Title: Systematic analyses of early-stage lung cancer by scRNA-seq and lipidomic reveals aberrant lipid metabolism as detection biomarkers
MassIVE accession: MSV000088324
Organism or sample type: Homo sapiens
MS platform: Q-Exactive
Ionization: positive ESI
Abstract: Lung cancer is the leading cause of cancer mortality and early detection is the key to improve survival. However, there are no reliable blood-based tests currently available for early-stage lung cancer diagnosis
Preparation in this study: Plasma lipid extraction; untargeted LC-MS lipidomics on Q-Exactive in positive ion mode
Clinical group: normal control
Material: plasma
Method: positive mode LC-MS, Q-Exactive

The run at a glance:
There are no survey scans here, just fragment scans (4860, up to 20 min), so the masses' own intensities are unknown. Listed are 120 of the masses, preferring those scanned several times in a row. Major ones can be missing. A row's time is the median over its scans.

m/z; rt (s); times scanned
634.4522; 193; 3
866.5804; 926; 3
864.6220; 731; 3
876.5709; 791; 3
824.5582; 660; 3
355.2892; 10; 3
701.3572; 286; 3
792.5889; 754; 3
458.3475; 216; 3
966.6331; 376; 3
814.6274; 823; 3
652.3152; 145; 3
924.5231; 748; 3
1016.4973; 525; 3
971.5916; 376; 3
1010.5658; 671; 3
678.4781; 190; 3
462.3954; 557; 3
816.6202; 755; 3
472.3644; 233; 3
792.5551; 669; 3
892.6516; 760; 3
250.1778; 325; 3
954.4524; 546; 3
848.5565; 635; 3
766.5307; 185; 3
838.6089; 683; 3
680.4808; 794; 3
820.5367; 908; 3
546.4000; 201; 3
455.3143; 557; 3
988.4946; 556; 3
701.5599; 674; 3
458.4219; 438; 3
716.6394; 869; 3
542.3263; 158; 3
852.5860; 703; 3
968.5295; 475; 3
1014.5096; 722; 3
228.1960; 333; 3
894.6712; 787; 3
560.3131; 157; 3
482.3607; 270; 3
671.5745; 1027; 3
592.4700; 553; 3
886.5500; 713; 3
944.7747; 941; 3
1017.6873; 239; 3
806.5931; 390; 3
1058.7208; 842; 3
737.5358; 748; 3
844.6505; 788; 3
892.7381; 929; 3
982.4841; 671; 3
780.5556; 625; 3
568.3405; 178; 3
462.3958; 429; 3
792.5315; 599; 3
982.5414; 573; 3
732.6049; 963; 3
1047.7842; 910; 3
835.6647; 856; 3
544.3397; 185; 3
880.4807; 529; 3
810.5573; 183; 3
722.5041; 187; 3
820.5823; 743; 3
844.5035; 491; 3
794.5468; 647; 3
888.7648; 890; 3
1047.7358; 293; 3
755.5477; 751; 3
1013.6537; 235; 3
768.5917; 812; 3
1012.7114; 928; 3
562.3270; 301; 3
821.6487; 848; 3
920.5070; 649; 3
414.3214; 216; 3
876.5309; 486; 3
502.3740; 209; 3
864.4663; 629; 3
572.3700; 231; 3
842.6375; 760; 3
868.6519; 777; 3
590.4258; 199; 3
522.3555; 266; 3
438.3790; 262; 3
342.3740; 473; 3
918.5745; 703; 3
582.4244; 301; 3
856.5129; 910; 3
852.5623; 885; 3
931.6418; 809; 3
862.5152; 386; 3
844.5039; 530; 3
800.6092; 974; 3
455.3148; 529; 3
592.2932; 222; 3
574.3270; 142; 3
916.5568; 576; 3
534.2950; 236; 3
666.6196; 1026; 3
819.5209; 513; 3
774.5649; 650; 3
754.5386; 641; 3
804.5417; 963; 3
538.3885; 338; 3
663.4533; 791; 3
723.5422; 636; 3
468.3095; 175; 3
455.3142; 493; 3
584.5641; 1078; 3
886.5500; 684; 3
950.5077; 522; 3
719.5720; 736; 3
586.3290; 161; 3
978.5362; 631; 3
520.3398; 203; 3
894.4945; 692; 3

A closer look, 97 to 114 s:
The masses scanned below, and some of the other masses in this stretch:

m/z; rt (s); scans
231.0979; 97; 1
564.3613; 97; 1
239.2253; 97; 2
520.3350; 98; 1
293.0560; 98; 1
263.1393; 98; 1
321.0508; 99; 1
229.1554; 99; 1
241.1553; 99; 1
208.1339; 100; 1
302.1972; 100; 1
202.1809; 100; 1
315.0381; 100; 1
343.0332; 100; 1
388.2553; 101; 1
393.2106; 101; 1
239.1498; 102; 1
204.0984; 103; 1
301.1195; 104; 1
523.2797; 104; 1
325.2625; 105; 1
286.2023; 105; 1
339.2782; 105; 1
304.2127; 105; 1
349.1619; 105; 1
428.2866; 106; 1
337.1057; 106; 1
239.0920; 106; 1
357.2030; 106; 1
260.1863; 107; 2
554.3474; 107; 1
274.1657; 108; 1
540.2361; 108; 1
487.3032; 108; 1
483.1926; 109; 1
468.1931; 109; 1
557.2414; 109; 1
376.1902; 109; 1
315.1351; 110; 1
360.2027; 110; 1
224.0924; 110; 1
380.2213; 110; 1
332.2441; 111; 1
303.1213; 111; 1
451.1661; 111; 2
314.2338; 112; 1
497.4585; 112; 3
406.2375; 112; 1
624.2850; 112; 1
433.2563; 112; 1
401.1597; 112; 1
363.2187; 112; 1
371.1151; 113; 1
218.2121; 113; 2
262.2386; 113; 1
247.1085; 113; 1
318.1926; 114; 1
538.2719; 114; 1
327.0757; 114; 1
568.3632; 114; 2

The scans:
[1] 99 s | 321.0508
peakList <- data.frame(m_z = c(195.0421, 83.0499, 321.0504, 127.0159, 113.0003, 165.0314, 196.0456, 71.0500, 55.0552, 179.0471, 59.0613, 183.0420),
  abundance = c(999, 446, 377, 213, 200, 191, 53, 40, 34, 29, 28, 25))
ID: Tentative formulas, best first: C10H14N2O8P+ 0.09. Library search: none.

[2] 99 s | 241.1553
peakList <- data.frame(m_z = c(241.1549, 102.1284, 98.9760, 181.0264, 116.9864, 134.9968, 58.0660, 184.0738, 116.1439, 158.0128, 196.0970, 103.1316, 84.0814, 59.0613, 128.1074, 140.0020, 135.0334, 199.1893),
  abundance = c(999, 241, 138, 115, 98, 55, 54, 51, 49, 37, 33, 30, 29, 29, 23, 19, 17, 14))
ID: Tentative composition C12H21N2O3+. This spectrum alone may not be enough to confirm it.

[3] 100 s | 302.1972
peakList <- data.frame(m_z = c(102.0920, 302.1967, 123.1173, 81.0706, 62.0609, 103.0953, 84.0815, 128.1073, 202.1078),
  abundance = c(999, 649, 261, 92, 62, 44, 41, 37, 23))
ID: [M+H]+ of C15H27NO5; best candidate, uncertain: CC1(C)CC(OC(=O)CCC(=O)O)CC(C)(C)N1CCO. Confidence 0.65.
Fragment ions: 62.0609 C2H8NO+ | 81.0706 C6H9+ | 84.0815 C5H10N+ | 102.0920 C5H12NO+ | 123.1173 C9H15+ loss of C6H13NO5 | 302.1967 precursor
Candidates for C15H27NO5 [M+H]+, with the chance of each: CC1(C)CC(OC(=O)CCC(=O)O)CC(C)(C)N1CCO (65%) | CC1(C)CC(O)CC(C)(C)N1CCOC(=O)CCC(=O)O (5%) | CCON1C(C)(C)CC(OC(=O)CCC(=O)O)CC1(C)C (4%) | CC(O)N1C(C)(C)CC(OC(=O)CCC(=O)O)CC1(C)C (3%) | none of these (23%)

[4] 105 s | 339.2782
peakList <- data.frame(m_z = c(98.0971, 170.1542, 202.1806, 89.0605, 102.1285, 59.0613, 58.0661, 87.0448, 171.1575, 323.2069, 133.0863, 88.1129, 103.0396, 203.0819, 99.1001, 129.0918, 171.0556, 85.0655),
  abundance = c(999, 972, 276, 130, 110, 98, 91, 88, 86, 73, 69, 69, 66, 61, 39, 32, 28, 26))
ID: Small ions: 103.0396 C4H7O3+, 102.1285 C6H16N+, 98.0971 C6H12N+, 89.0605 C4H9O2+, 88.1129 C5H14N+, 87.0448 C4H7O2+, 59.0613 C2H7N2+, 58.0661 C3H8N+. No confident formula. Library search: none.

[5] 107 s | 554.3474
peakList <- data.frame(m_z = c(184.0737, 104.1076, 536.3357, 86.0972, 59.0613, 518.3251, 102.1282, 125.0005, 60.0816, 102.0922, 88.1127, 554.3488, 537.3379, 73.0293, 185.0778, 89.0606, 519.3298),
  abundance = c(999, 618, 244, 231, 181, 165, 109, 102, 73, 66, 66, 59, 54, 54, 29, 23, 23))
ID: Tentatively the lipid PC 18:0;O (C26H52NO9P, [M+H]+). Confidence 0.53.
Fragment ions: 60.0816 C3H10N+ | 73.0293 C3H5O2+ | 86.0972 C5H12N+ | 88.1127 C5H14N+ | 102.0922 C5H12NO+ | 102.1282 C6H16N+ | 104.1076 C5H14NO+ | 125.0005 C2H6O4P+ | 184.0737 C5H15NO4P+ | 518.3251 C26H49NO7P+ loss of 2 H2O | 536.3357 C26H51NO8P+ loss of H2O | 554.3488 precursor

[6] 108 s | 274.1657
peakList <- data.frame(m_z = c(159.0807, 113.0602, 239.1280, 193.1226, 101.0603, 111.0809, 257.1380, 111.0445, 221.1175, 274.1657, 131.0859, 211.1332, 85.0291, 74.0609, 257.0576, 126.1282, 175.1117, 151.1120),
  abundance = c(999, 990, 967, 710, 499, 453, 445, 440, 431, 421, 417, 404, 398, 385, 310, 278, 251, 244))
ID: Tentative composition C13H24NO5+. Confidence 0.78.
Fragment ions: 85.0291 C4H5O2+ loss of C9H19NO3 | 101.0603 C5H9O2+ loss of C8H15NO3 | 111.0445 C6H7O2+ loss of C7H17NO3 | 111.0809 C7H11O+ loss of C6H13NO4 | 113.0602 C6H9O2+ loss of C7H15NO3 | 131.0859 C10H11+ | 151.1120 C10H15O+ loss of C3H9NO4 | 159.0807 C11H11O+ | 175.1117 C12H15O+ | 193.1226 C12H17O2+ | 211.1332 C12H19O3+ loss of CH5NO2 | 221.1175 C13H17O3+ loss of 2 H2O + NH3 | 239.1280 C13H19O4+ loss of H2O + NH3 | 257.1380 C13H21O5+ loss of NH3 | 274.1657 precursor

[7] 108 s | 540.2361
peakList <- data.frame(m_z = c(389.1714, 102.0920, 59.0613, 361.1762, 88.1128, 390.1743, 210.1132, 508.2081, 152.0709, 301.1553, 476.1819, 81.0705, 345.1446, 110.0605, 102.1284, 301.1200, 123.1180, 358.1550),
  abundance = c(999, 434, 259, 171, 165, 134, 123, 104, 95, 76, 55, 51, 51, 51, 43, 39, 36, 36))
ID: Small ions: 88.1128 C5H14N+, 81.0705 C6H9+, 59.0613 C2H7N2+. No confident formula. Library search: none.

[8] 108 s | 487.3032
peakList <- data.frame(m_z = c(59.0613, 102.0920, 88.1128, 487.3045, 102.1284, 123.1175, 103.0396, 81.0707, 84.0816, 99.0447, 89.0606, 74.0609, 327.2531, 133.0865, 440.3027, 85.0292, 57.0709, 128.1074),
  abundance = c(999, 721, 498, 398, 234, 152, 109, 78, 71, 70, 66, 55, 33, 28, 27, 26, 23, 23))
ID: Small ions: 123.1175 C9H15+, 103.0396 C4H7O3+, 102.1284 C6H16N+, 89.0606 C4H9O2+, 88.1128 C5H14N+, 84.0816 C5H10N+, 81.0707 C6H9+, 74.0609 C3H8NO+, 59.0613 C2H7N2+. No confident formula. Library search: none.

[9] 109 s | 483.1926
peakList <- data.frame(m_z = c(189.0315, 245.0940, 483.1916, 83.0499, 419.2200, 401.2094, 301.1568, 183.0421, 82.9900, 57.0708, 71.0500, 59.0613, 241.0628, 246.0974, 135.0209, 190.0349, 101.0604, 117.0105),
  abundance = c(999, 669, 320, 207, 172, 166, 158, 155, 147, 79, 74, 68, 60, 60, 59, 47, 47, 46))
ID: Reads as metal adduct ion. Confidence 0.58.

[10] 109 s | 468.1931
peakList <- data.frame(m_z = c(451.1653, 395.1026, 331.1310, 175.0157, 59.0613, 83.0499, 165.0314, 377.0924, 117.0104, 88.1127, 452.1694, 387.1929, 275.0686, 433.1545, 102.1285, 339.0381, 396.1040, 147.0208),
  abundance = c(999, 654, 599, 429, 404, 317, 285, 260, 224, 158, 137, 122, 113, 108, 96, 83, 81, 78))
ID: Small ions: 102.1285 C6H16N+, 88.1127 C5H14N+, 59.0613 C2H7N2+. Tentative formulas, best first: C21H31N3O7P+ 0.08. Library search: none.

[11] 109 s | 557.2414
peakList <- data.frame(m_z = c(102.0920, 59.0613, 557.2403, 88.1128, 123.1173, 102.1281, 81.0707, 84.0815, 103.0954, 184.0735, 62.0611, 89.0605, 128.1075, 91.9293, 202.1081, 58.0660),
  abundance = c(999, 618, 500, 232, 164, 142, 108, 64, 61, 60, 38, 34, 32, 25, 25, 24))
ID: Small ions: 102.1281 C6H16N+, 88.1128 C5H14N+, 84.0815 C5H10N+, 81.0707 C6H9+, 59.0613 C2H7N2+. No confident formula. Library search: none.

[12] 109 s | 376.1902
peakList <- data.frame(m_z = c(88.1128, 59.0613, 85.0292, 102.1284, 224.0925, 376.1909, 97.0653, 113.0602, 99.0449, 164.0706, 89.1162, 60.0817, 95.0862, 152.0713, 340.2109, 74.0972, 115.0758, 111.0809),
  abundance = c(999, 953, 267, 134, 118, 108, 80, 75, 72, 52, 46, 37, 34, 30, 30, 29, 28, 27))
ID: Small ions: 102.1284 C6H16N+, 88.1128 C5H14N+, 85.0292 C4H5O2+, 59.0613 C2H7N2+. No confident formula. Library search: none.

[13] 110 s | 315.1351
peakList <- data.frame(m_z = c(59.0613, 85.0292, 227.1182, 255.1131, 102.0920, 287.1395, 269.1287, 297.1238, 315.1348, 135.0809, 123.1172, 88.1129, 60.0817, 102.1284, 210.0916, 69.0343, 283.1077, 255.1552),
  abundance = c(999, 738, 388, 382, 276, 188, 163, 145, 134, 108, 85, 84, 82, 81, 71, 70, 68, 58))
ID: Ion C17H19N2O4+, likely [M+H]+ of C17H18N2O4; structure open. Confidence 0.80.
Fragment ions: 59.0613 C2H7N2+ | 60.0817 C3H10N+ | 69.0343 C4H5O+ | 85.0292 C4H5O2+ | 102.0920 C5H12NO+ | 123.1172 C9H15+ loss of C8H4N2O4 | 135.0809 C9H11O+ loss of C8H8N2O3 | 210.0916 C14H12NO+ loss of C3H7NO3 | 227.1182 C14H15N2O+ loss of C3H4O3 | 255.1131 C15H15N2O2+ loss of C2H4O2 | 269.1287 C16H17N2O2+ loss of CH2O2 | 283.1077 C16H15N2O3+ loss of CH4O | 287.1395 C16H19N2O3+ loss of CO | 297.1238 C17H17N2O3+ loss of H2O | 315.1348 precursor

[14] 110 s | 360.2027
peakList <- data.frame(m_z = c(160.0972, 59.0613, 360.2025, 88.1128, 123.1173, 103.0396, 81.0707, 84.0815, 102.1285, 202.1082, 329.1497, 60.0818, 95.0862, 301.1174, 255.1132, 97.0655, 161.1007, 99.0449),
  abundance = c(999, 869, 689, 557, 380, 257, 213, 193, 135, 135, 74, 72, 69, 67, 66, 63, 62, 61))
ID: Tentative composition C17H30NO7+. This spectrum alone may not be enough to confirm it. Confidence 0.68.
Fragment ions: 81.0707 C6H9+ | 95.0862 C7H11+ | 97.0655 C6H9O+ | 99.0449 C5H7O2+ | 103.0396 C4H7O3+ | 123.1173 C9H15+ | 160.0972 C7H14NO3+ | 202.1082 C9H16NO4+ loss of C8H14O3 | 360.2025 precursor

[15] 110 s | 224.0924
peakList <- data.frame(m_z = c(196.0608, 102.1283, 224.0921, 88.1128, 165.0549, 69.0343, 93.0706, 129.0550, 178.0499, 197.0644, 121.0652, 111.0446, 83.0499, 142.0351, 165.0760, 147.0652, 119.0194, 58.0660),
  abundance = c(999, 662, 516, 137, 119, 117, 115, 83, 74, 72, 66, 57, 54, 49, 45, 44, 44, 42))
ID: Tentative composition C11H14NO4+. Confidence 0.76.
Fragment ions: 58.0660 C3H8N+ loss of C8H6O4 | 69.0343 C4H5O+ loss of C7H9NO3 | 83.0499 C5H7O+ loss of C6H7NO3 | 93.0706 C7H9+ loss of C4H5NO4 | 111.0446 C6H7O2+ loss of C5H7NO2 | 121.0652 C8H9O+ loss of C3H5NO3 | 129.0550 C6H9O3+ loss of C5H5NO | 147.0652 C6H11O4+ loss of C5H3N | 165.0549 C9H9O3+ loss of C2H5NO | 178.0499 C9H8NO3+ loss of C2H6O | 196.0608 C9H10NO4+ loss of C2H4 | 224.0921 precursor

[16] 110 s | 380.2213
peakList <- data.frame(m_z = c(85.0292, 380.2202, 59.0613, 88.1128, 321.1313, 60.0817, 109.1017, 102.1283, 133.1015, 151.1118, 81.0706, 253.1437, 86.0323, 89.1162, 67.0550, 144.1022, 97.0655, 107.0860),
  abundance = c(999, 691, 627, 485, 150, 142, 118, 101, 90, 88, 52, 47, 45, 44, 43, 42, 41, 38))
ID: Small ions: 109.1017 C8H13+, 102.1283 C6H16N+, 88.1128 C5H14N+, 85.0292 C4H5O2+, 81.0706 C6H9+, 60.0817 C3H10N+, 59.0613 C2H7N2+. No confident formula. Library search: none.

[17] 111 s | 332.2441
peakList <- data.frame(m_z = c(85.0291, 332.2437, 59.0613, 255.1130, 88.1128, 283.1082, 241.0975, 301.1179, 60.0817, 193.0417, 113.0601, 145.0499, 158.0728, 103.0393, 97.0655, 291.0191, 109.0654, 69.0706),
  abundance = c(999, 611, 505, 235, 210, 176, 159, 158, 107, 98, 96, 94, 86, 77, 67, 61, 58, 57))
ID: Level 3: CAR 10:0;O | C17H33NO5 | [M+H]+.
Fragment ions: 60.0817 C3H10N+ | 69.0706 C5H9+ | 85.0291 C4H5O2+ | 88.1128 C5H14N+ | 97.0655 C6H9O+ | 103.0393 C4H7O3+ | 109.0654 C7H9O+ | 113.0601 C6H9O2+ | 145.0499 C6H9O4+ loss of C11H25NO | 332.2437 precursor

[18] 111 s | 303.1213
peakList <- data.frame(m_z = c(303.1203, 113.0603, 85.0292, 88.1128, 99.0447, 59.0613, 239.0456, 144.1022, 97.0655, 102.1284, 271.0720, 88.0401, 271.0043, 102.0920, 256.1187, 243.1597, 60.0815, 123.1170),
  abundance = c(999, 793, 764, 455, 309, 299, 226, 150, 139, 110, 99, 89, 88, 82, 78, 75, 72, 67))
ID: Small ions: 102.1284 C6H16N+, 88.1128 C5H14N+, 88.0401 C3H6NO2+, 85.0292 C4H5O2+, 60.0815 C3H10N+, 59.0613 C2H7N2+. No confident formula. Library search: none.

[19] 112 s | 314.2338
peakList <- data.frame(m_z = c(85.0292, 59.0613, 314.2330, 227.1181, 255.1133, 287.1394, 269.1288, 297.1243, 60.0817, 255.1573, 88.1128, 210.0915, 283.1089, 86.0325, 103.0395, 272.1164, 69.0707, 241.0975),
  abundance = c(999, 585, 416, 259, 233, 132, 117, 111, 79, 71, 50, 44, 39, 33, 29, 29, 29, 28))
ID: Elutes with scan 17, and the two masses fit one molecule, C17H33NO5, as [M+H]+ there and [M+H-H2O]+ here. That would make the ion C17H32NO4+.

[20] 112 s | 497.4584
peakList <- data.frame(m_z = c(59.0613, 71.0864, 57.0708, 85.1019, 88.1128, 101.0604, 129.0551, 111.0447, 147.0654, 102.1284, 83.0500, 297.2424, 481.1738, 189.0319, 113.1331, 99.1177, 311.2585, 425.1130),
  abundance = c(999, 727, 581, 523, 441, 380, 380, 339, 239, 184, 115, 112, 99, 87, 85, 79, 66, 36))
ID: The ion is C31H61O4+. Confidence 0.98. Class: Fatty Acyls.
Fragment ions: 57.0708 C4H9+ | 71.0864 C5H11+ | 83.0500 C5H7O+ | 85.1019 C6H13+ | 99.1177 C7H15+ | 101.0604 C5H9O2+ | 111.0447 C6H7O2+ | 113.1331 C8H17+ | 129.0551 C6H9O3+ | 147.0654 C6H11O4+ | 297.2424 C18H33O3+ | 311.2585 C19H35O3+ loss of C12H26O

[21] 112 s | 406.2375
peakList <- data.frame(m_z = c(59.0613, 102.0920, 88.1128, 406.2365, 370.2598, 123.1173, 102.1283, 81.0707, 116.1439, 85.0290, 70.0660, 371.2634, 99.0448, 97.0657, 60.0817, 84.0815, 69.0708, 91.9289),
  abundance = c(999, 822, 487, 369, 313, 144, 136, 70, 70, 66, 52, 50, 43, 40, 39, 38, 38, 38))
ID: Small ions: 116.1439 C7H18N+, 102.1283 C6H16N+, 88.1128 C5H14N+, 85.0290 C4H5O2+, 81.0707 C6H9+, 70.0660 C4H8N+, 59.0613 C2H7N2+. No confident formula. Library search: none.

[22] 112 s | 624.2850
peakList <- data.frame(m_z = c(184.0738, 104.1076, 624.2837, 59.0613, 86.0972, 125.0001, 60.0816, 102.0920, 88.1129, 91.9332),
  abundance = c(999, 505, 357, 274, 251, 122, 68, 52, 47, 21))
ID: Small ions: 104.1076 C5H14NO+, 86.0972 C5H12N+, 60.0816 C3H10N+, 59.0613 C2H7N2+. No confident formula. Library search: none.

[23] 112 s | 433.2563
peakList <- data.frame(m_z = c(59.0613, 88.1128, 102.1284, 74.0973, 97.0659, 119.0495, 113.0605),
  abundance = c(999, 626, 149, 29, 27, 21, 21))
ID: Small ions: 102.1284 C6H16N+, 88.1128 C5H14N+, 59.0613 C2H7N2+. Tentative formulas, best first: C20H37N2O8+ 0.09. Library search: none.

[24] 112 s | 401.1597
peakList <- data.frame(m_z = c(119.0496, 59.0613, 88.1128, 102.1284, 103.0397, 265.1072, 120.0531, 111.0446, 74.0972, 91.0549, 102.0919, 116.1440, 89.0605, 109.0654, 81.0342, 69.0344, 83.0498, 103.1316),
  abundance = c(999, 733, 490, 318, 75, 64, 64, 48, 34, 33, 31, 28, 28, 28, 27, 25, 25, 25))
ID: Ion C22H25O7+, likely [M+H]+ of C22H24O7; structure open. Some main peaks are unassigned, so the spectrum may be mixed.

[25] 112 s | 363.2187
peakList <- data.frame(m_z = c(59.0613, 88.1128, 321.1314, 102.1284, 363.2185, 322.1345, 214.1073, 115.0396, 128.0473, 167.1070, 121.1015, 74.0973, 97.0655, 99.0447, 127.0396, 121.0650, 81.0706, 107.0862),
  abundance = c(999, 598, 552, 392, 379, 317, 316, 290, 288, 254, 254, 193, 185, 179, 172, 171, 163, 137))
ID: Tentative composition C21H31O5+. Some main peaks are unassigned, so the spectrum may be mixed.

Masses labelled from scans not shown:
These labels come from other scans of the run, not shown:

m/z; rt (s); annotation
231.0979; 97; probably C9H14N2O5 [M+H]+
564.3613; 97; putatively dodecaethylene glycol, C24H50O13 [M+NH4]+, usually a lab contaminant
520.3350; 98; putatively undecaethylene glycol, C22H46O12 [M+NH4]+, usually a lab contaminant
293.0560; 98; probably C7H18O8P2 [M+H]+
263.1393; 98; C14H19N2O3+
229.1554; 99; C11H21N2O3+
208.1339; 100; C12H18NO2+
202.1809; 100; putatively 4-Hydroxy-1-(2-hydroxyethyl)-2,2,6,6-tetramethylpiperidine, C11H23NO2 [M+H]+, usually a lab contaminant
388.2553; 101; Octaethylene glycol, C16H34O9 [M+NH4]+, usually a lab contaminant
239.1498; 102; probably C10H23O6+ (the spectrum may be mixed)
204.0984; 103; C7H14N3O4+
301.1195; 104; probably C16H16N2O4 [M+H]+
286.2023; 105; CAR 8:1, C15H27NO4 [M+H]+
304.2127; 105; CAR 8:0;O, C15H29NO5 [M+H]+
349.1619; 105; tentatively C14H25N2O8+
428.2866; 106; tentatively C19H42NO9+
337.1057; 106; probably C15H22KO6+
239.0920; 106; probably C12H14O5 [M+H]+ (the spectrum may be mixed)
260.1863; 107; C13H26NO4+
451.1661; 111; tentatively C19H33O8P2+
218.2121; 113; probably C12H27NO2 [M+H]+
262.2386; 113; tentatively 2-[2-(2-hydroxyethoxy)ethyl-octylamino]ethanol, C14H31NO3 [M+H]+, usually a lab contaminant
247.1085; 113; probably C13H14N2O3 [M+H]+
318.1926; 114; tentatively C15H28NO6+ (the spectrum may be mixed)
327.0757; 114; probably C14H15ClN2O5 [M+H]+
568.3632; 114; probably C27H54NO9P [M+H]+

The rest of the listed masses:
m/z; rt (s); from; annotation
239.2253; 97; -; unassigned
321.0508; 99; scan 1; unassigned
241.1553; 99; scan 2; tentatively C12H21N2O3+
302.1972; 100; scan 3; tentatively CC1(C)CC(OC(=O)CCC(=O)O)CC(C)(C)N1CCO, C15H27NO5 [M+H]+, usually a lab contaminant
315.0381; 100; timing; probably [M+Na]+ of the molecule that gives 293.0560 (C7H18O8P2)
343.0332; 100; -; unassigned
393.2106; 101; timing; probably [M+Na]+ of the molecule that gives 388.2553 (Octaethylene glycol), usually a lab contaminant
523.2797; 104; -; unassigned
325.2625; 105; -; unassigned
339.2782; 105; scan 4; unassigned
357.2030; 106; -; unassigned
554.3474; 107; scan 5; tentatively PC 18:0;O, C26H52NO9P [M+H]+
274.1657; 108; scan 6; tentatively C13H24NO5+
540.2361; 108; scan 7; unassigned
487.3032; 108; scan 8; unassigned
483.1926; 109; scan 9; probably a metal adduct ion
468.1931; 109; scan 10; unassigned
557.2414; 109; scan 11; unassigned
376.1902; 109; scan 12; unassigned
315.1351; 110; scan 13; probably C17H18N2O4 [M+H]+
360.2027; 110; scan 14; tentatively C17H30NO7+
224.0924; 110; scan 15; tentatively C11H14NO4+
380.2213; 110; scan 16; unassigned
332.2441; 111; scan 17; CAR 10:0;O, C17H33NO5 [M+H]+
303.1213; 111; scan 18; unassigned
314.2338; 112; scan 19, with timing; probably [M+H-H2O]+ of the molecule that gives 332.2441 (CAR 10:0;O)
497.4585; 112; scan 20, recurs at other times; C31H61O4+ (perhaps background, or a peak's tail)
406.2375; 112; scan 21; unassigned
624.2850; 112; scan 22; unassigned
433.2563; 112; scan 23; unassigned
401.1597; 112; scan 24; probably C22H24O7 [M+H]+ (the spectrum may be mixed)
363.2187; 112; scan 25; tentatively C21H31O5+ (the spectrum may be mixed)
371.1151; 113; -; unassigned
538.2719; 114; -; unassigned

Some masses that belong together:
- At 98 s, 2 masses probably come from one molecule, C7H18O8P2: 293.0560 [M+H]+ and 315.0381 [M+Na]+.
- At 101 s, 2 masses probably come from one molecule, Octaethylene glycol (C16H34O9), usually a lab contaminant: 388.2553 [M+NH4]+ and 393.2106 [M+Na]+.
- At 111 s, 2 masses probably come from one molecule, CAR 10:0;O (C17H33NO5): 332.2441 [M+H]+ and 314.2338 [M+H-H2O]+.